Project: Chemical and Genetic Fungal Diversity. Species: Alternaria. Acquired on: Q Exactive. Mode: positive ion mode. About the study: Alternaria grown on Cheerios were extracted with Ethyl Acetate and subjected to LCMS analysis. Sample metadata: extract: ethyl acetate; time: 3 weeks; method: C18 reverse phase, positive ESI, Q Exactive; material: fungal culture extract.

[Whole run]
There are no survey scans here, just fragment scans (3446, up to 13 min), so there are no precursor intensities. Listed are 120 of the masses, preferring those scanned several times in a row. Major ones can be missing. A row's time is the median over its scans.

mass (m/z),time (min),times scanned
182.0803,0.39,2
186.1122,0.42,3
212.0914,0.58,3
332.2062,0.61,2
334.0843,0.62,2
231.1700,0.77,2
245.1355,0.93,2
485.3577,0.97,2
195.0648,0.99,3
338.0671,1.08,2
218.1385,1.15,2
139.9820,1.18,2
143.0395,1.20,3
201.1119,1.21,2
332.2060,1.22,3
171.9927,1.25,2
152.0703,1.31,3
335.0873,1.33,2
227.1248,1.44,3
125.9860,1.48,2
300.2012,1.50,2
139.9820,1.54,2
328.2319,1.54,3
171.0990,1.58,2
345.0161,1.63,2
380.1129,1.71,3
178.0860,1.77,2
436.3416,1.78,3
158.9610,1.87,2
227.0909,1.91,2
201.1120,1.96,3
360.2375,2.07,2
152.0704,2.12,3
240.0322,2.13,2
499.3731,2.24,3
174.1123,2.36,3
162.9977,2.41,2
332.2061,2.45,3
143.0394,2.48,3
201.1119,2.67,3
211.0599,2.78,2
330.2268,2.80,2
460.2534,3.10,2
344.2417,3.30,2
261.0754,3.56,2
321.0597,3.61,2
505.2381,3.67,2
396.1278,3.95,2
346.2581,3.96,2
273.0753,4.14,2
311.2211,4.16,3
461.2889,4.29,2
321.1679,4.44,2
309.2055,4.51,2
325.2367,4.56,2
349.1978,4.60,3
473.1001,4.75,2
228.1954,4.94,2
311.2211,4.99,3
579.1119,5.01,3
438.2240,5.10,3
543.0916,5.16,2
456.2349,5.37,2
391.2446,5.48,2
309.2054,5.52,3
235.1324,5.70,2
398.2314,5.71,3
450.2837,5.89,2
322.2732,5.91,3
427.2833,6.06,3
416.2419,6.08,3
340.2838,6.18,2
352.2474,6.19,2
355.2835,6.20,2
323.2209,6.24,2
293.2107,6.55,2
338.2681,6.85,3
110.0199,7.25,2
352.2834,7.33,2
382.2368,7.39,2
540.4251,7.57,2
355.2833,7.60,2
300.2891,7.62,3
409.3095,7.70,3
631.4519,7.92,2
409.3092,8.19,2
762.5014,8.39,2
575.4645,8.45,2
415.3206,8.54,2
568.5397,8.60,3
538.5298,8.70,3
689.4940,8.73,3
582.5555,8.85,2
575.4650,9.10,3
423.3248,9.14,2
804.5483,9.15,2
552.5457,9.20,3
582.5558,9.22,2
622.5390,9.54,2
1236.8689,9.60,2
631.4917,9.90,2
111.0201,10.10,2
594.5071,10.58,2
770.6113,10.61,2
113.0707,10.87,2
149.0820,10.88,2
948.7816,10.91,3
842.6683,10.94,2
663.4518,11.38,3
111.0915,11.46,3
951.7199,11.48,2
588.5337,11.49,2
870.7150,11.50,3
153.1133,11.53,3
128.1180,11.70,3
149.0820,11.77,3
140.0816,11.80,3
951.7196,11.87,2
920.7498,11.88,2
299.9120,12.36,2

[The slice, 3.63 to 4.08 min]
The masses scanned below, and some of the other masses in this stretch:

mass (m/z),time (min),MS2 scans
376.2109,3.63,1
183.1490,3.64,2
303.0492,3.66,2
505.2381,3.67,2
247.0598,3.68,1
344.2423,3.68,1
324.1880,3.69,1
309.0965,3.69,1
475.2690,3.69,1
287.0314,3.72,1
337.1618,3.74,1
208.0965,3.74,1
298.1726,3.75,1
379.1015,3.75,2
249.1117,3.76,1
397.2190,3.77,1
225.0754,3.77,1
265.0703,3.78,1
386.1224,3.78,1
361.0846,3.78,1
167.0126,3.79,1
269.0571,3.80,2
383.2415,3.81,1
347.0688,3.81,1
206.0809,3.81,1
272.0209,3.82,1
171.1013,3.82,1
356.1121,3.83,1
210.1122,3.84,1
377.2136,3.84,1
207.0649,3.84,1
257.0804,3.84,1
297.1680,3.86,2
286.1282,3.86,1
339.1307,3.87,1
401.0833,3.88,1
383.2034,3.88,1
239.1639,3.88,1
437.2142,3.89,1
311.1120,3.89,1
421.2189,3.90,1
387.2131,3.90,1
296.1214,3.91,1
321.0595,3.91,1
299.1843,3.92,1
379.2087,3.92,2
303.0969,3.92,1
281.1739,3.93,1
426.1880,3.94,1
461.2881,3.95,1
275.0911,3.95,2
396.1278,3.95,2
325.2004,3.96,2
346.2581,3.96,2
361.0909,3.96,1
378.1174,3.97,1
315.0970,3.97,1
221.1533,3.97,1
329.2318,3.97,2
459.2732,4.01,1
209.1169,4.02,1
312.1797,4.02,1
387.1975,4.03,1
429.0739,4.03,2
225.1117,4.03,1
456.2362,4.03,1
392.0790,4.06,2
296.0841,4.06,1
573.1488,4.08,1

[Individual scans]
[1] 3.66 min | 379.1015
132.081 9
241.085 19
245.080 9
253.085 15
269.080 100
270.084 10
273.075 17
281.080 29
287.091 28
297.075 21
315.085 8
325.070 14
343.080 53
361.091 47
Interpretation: C18H19O9+; most likely C18H18O9 as [M+H]+. No structure assigned. (p = 0.98).
Possible structures for C18H18O9 [M+H]+ (probability):
  Alternatain C, COc1cc(O)c2c(c1)C1=CC3OC(O)(C(=O)O)CC3(O)CC1(C)OC2=O: 38%
  other: 62%
Peaks:
  361.091 C18H17O8+
  343.080 C18H15O7+
  325.070 C18H13O6+
  315.085 C17H15O6+
  297.075 C17H13O5+
  287.091 C16H15O5+
  281.080 C17H13O4+
  273.075 C15H13O5+
  269.080 C16H13O4+
  253.085 C16H13O3+
  245.080 C14H13O4+
  241.085 C15H13O3+

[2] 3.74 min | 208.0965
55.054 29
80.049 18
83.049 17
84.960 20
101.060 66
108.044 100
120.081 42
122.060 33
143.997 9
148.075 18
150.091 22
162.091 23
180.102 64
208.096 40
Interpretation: Ion formula C11H14NO3+; adduct and structure open. (p = 0.99).
Possible structures (probability):
  5-[2-formyl-5-(hydroxymethyl)pyrrol-1-yl]pentanoic acid, O=Cc1ccc(CO)n1CCCCC(=O)O as [M+H-H2O]+ (in silico): 6%
  CC(C)C1C(=O)OCc2ccc(C=O)n21 as [M+H]+: 6%
  CC(CC(=O)O)Cn1c(C=O)ccc1CO as [M+H-H2O]+ (in silico): 3%
  other: 85%
Peaks:
  208.096 C11H14NO3+ (precursor)
  180.102 C10H14NO2+
  162.091 C10H12NO+
  150.091 C9H12NO+
  148.075 C9H10NO+
  122.060 C7H8NO+
  120.081 C8H10N+
  108.044 C6H6NO+
  101.060 C5H9O2+
  83.049 C5H7O+
  80.049 C5H6N+
  55.054 C4H7+

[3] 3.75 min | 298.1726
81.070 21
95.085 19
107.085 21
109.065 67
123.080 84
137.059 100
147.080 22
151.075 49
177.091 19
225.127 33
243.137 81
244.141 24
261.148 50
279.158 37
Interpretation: Small ions: 95.085 C7H11+, 81.070 C6H9+.

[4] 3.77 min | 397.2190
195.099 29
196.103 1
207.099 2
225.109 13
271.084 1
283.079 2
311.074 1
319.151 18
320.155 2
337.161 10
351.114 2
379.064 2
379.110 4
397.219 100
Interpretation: Best ion formula, uncertain: C19H34NaO7+. (p = 0.83).
Peaks:
  397.219 C19H34NaO7+ (precursor)
  337.161 C16H26NaO6+
  283.079 C11H16NaO7+
  225.109 C10H18NaO4+
  207.099 C10H16NaO3+
  195.099 C9H16NaO3+

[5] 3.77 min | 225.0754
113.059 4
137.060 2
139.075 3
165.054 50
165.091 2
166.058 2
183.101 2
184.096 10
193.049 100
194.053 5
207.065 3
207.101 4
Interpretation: C11H13O5+; most likely C11H12O5 as [M+H]+. No structure assigned. (p = 0.93).
Peaks:
  193.049 C10H9O4+
  165.054 C9H9O3+
  113.059 C6H9O2+

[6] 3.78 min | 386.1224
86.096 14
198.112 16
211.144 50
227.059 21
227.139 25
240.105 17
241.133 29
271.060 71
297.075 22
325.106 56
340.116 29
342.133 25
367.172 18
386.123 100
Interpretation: Best ion formula, uncertain: C20H20NO7+. (p = 0.59).
Peaks:
  386.123 C20H20NO7+ (precursor)
  342.133 C19H20NO5+
  340.116 C19H18NO5+
  325.106 C19H17O5+
  297.075 C17H13O5+
  271.060 C15H11O5+
  86.096 C5H12N+

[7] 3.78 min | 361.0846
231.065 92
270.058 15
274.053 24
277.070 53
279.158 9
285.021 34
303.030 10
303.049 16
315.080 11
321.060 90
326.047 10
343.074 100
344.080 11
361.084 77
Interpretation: Best ion formula, uncertain: C17H17N2O5S+. (p = 0.59).
Peaks:
  361.084 C17H17N2O5S+ (precursor)
  343.074 C17H15N2O4S+
  326.047 C17H12NO4S+
  315.080 C16H15N2O3S+
  285.021 C15H9O4S+
  274.053 C14H12NO3S+
  270.058 C15H12NO2S+
  231.065 C13H11O4+

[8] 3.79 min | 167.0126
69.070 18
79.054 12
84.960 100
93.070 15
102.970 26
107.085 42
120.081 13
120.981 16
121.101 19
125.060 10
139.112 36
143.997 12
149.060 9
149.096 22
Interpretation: Likely inorganic or metal-containing ion. A better scan would help confirm this. (p = 0.78)

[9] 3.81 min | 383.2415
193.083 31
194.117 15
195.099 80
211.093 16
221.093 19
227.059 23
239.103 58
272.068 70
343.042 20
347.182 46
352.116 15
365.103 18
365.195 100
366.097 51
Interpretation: Ion formula C21H35O6+; adduct and structure open. A better scan would help confirm this.

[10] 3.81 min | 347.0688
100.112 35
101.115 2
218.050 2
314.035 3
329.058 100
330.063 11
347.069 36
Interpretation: Best ion formula, uncertain: C16H15N2O5S+. This ion alone may not settle the call. (p = 0.82).
Peaks:
  347.069 C16H15N2O5S+ (precursor)
  329.058 C16H13N2O4S+

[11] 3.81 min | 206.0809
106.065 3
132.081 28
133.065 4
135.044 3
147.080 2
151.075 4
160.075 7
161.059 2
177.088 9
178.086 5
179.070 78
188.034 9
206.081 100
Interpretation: Ion formula C11H12NO3+; adduct and structure open. (p = 0.98).
Peaks:
  206.081 C11H12NO3+ (precursor)
  179.070 C10H11O3+
  178.086 C10H12NO2+
  160.075 C10H10NO+
  151.075 C9H11O2+
  133.065 C9H9O+
  132.081 C9H10N+
  106.065 C7H8N+

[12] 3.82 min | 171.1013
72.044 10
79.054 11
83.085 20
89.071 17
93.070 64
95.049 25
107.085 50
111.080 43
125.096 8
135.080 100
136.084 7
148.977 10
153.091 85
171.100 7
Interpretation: Ion formula C9H15O3+; adduct and structure open. May be an in-source fragment. (p = 1.00).
Peaks:
  171.100 C9H15O3+ (precursor)
  153.091 C9H13O2+
  135.080 C9H11O+
  125.096 C8H13O+
  111.080 C7H11O+
  107.085 C8H11+
  95.049 C6H7O+
  93.070 C7H9+
  83.085 C6H11+
  79.054 C6H7+

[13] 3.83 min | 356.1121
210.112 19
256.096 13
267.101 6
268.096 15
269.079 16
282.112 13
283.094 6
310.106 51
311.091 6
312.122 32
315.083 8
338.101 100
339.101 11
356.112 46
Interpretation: C19H18NO6+; most likely C19H17NO6 as [M+H]+. No structure assigned. (p = 0.85).
Possible structures for C19H17NO6 [M+H]+ (probability):
  Cc1cc(O)c2oc(=O)c(=N)c(O)c3c2c1C1=C(C3=O)C(C)(C)C(C)O1: 32%
  other: 68%
Peaks:
  356.112 C19H18NO6+ (precursor)
  338.101 C19H16NO5+
  312.122 C18H18NO4+
  311.091 C18H15O5+
  310.106 C18H16NO4+
  282.112 C17H16NO3+
  269.079 C16H13O4+
  268.096 C16H14NO3+
  267.101 C17H15O3+
  256.096 C15H14NO3+

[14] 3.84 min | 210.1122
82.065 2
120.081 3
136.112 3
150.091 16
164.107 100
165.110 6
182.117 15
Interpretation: Ion formula C11H16NO3+; adduct and structure open. (p = 1.00).
Peaks:
  182.117 C10H16NO2+
  164.107 C10H14NO+
  150.091 C9H12NO+

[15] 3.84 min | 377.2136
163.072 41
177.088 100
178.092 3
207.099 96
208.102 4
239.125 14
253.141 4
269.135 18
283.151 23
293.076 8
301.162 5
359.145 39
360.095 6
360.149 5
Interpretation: [M+H]+ of C14H28N6O6; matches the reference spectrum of COCN(CO)c1nc(N(COC)COC)nc(N(COC)COC)n1.
Peaks:
  301.162 C11H21N6O4+
  283.151 C11H19N6O3+
  207.099 C8H11N6O+
  177.088 C7H9N6+
  163.072 C6H7N6+

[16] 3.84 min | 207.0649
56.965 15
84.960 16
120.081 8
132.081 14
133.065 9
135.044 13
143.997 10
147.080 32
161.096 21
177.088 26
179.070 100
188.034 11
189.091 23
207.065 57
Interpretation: Best ion formula, uncertain: C11H11O4+. A better scan would help confirm this. (p = 0.90).
Peaks:
  207.065 C11H11O4+ (precursor)
  179.070 C10H11O3+
  135.044 C8H7O2+
  133.065 C9H9O+

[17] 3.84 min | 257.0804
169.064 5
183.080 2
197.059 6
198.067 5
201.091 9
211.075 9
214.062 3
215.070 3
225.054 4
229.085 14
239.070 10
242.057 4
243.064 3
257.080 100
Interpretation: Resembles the [M+H-H2O]+ spectrum of Altenuene (COc1cc(O)c2c(c1)C1=CC(O)C(O)CC1(C)OC2=O, m/z 275.0914); the precursor differs by -H2O. Ion formula C15H13O4+. The link is tentative.
Peaks:
  257.080 C15H13O4+ (precursor)
  242.057 C14H10O4+•
  239.070 C15H11O3+
  229.085 C14H13O3+
  225.054 C14H9O3+
  215.070 C13H11O3+
  214.062 C13H10O3+•
  211.075 C14H11O2+
  201.091 C13H13O2+
  198.067 C13H10O2+•
  197.059 C13H9O2+
  183.080 C13H11O+
  169.064 C12H9O+

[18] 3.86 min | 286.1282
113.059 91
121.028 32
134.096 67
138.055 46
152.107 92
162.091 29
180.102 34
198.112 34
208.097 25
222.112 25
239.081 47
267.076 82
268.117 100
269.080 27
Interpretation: C13H20NO6+; most likely C13H19NO6 as [M+H]+. No structure assigned. (p = 0.92).
Peaks:
  268.117 C13H18NO5+
  222.112 C12H16NO3+
  208.097 C11H14NO3+
  198.112 C10H16NO3+
  180.102 C10H14NO2+
  162.091 C10H12NO+
  152.107 C9H14NO+
  138.055 C7H8NO2+
  134.096 C9H12N+
  121.028 C7H5O2+
  113.059 C6H9O2+

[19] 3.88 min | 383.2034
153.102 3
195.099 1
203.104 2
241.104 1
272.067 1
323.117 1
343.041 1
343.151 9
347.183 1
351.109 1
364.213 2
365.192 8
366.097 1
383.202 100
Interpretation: Best ion formula, uncertain: C18H32NaO7+. This ion alone may not settle the call.

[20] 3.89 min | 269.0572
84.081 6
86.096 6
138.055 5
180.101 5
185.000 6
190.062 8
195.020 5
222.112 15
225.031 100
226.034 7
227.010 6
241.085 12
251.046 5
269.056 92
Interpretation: C13H14ClO4+; most likely C13H13ClO4 as [M+H]+. No structure assigned. (p = 0.96).
Peaks:
  269.056 C13H14ClO4+ (precursor)
  251.046 C13H12ClO3+
  227.010 C10H8ClO4+
  225.031 C11H10ClO3+
  195.020 C10H8ClO2+
  185.000 C8H6ClO3+

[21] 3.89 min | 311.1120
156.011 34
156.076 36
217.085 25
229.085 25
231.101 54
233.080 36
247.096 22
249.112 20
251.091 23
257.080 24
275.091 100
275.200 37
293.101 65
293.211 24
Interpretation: C15H19O7+; most likely C15H18O7 as [M+H]+. No structure assigned. (p = 0.91).
Peaks:
  293.101 C15H17O6+
  275.091 C15H15O5+
  257.080 C15H13O4+
  251.091 C13H15O5+
  249.112 C14H17O4+
  247.096 C14H15O4+
  233.080 C13H13O4+
  231.101 C14H15O3+
  229.085 C14H13O3+
  217.085 C13H13O3+

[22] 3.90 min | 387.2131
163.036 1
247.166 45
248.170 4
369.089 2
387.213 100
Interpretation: C21H32NaO5+; most likely C21H32O5 as [M+Na]+. No structure assigned. (p = 0.98).
Possible structures for C21H32O5 [M+Na]+ (probability):
  Talarolutin B, CC1CC(=O)C2=C(O1)OC1(C)CCC3C(C)(C)C(O)CC(O)C3(C)C1C2: 22%
  Tricycloalternarene 6a, CC(CCC(O)C(C)(C)O)C1=CCC2(C)OC3=C(CC12)C(=O)CCC3O: 11%
  Tricycloalternarene E, CC(CO)CCCC(C)C1=CCC2(C)OC3=C(CC12O)C(=O)C(O)CC3: 11%
  Tricycloalternarene 6b, CC(CCC(O)C(C)(C)O)C1=CCC2(C)OC3=C(CC12)C(=O)C(O)CC3: 8%
  other: 48%
Peaks:
  387.213 C21H32NaO5+ (precursor)
  247.166 C14H24NaO2+

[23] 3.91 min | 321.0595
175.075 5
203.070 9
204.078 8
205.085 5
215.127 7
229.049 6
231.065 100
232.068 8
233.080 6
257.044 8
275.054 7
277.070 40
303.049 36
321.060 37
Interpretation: Ion formula C15H13O8+; adduct and structure open. May be an in-source fragment. (p = 1.00).
Peaks:
  321.060 C15H13O8+ (precursor)
  303.049 C15H11O7+
  277.070 C14H13O6+
  275.054 C14H11O6+
  257.044 C14H9O5+
  233.080 C13H13O4+
  231.065 C13H11O4+
  229.049 C13H9O4+
  205.085 C12H13O3+
  203.070 C12H11O3+
  175.075 C11H11O2+

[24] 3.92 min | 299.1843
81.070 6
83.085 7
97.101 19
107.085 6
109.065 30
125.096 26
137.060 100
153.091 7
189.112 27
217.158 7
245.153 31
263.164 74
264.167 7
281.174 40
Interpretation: Ion formula C16H27O5+; adduct and structure open. (p = 0.99).
Peaks:
  281.174 C16H25O4+
  263.164 C16H23O3+
  245.153 C16H21O2+
  217.158 C15H21O+
  189.112 C9H17O4+
  153.091 C9H13O2+
  137.060 C8H9O2+
  125.096 C8H13O+
  109.065 C7H9O+
  107.085 C8H11+
  97.101 C7H13+
  83.085 C6H11+
  81.070 C6H9+

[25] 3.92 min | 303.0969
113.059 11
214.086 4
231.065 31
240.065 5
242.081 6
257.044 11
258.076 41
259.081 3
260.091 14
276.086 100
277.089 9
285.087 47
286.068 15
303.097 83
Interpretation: Best ion formula, uncertain: C15H15N2O5+. (p = 0.89).
Peaks:
  303.097 C15H15N2O5+ (precursor)
  285.087 C15H13N2O4+
  276.086 C14H14NO5+
  260.091 C14H14NO4+
  258.076 C14H12NO4+
  257.044 C14H9O5+
  242.081 C14H12NO3+
  240.065 C14H10NO3+
  231.065 C13H11O4+
  113.059 C6H9O2+

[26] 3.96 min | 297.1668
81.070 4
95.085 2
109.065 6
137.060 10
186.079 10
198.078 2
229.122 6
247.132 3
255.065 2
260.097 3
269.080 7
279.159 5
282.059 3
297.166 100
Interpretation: Best ion formula, uncertain: C14H26NaO5+. A better scan would help confirm this.

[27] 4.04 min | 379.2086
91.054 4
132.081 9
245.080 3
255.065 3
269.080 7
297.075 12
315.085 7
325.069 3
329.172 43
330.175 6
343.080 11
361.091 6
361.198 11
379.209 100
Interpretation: Best ion formula, uncertain: C19H32NaO6+.

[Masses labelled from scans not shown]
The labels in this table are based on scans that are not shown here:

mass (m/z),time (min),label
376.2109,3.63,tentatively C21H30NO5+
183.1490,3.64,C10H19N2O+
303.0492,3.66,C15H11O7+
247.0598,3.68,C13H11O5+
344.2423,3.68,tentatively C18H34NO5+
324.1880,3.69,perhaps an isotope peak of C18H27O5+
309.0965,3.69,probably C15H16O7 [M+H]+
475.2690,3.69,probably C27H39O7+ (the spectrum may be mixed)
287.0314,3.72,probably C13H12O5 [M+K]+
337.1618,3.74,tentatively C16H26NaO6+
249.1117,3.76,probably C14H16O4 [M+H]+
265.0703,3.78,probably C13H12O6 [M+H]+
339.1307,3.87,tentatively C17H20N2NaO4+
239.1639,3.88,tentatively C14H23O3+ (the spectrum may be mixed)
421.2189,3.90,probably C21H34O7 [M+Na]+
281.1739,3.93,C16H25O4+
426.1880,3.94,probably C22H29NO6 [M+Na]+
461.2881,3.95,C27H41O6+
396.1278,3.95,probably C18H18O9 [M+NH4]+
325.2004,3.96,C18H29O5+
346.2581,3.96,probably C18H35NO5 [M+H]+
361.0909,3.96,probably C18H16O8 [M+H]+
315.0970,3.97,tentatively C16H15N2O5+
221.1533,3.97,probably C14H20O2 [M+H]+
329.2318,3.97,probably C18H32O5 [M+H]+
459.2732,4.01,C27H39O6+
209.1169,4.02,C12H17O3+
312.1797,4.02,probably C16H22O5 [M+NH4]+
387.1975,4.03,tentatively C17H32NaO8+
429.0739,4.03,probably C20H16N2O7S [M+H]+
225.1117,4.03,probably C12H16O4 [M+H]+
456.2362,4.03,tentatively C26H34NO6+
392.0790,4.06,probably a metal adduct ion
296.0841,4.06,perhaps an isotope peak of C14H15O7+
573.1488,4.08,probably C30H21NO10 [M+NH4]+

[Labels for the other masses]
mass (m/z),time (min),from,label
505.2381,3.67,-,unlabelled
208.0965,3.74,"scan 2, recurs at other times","C11H14NO3+ (perhaps background, or a peak's tail)"
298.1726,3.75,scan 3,unlabelled
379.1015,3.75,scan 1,probably C18H18O9 [M+H]+
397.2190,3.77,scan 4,tentatively C19H34NaO7+
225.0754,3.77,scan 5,probably C11H12O5 [M+H]+
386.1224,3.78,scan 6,tentatively C20H20NO7+
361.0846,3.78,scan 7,tentatively C17H17N2O5S+
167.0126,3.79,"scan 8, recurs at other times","probably an inorganic or metal-containing ion (perhaps background, or a peak's tail)"
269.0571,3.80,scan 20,probably C13H13ClO4 [M+H]+
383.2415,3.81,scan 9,probably C21H35O6+
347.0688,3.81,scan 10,tentatively C16H15N2O5S+
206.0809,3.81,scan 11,C11H12NO3+
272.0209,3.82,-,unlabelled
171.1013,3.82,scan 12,C9H15O3+
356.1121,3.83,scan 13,probably C19H17NO6 [M+H]+
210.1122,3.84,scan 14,C11H16NO3+
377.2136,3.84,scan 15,"putatively COCN(CO)c1nc(N(COC)COC)nc(N(COC)COC)n1, C14H28N6O6 [M+H]+, usually a lab contaminant"
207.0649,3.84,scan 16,tentatively C11H11O4+
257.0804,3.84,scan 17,C15H13O4+
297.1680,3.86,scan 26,tentatively C14H26NaO5+
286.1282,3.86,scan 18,probably C13H19NO6 [M+H]+
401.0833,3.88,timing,probably [M+Na]+ of the molecule that gives 396.1278 (C18H18O9)
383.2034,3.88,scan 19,tentatively C18H32NaO7+
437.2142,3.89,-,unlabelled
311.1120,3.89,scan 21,probably C15H18O7 [M+H]+
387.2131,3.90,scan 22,probably C21H32O5 [M+Na]+
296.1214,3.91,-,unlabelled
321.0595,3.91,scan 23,C15H13O8+
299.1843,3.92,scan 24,C16H27O5+
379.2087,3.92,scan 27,tentatively C19H32NaO6+
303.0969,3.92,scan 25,tentatively C15H15N2O5+
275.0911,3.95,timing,probably [M+H-2H2O]+ of the molecule that gives 311.1120 (C15H18O7)
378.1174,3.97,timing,probably [M+NH4]+ of the molecule that gives 361.0909 (C18H16O8)

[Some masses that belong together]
- At 3.89 min, 2 masses probably come from one molecule, C15H18O7: 311.1120 [M+H]+ and 275.0911 [M+H-2H2O]+.
- At 3.95 min, 2 masses probably come from one molecule, C18H18O9: 396.1278 [M+NH4]+ and 401.0833 [M+Na]+.
- At 3.96 min, 2 masses probably come from one molecule, C18H16O8: 361.0909 [M+H]+ and 378.1174 [M+NH4]+.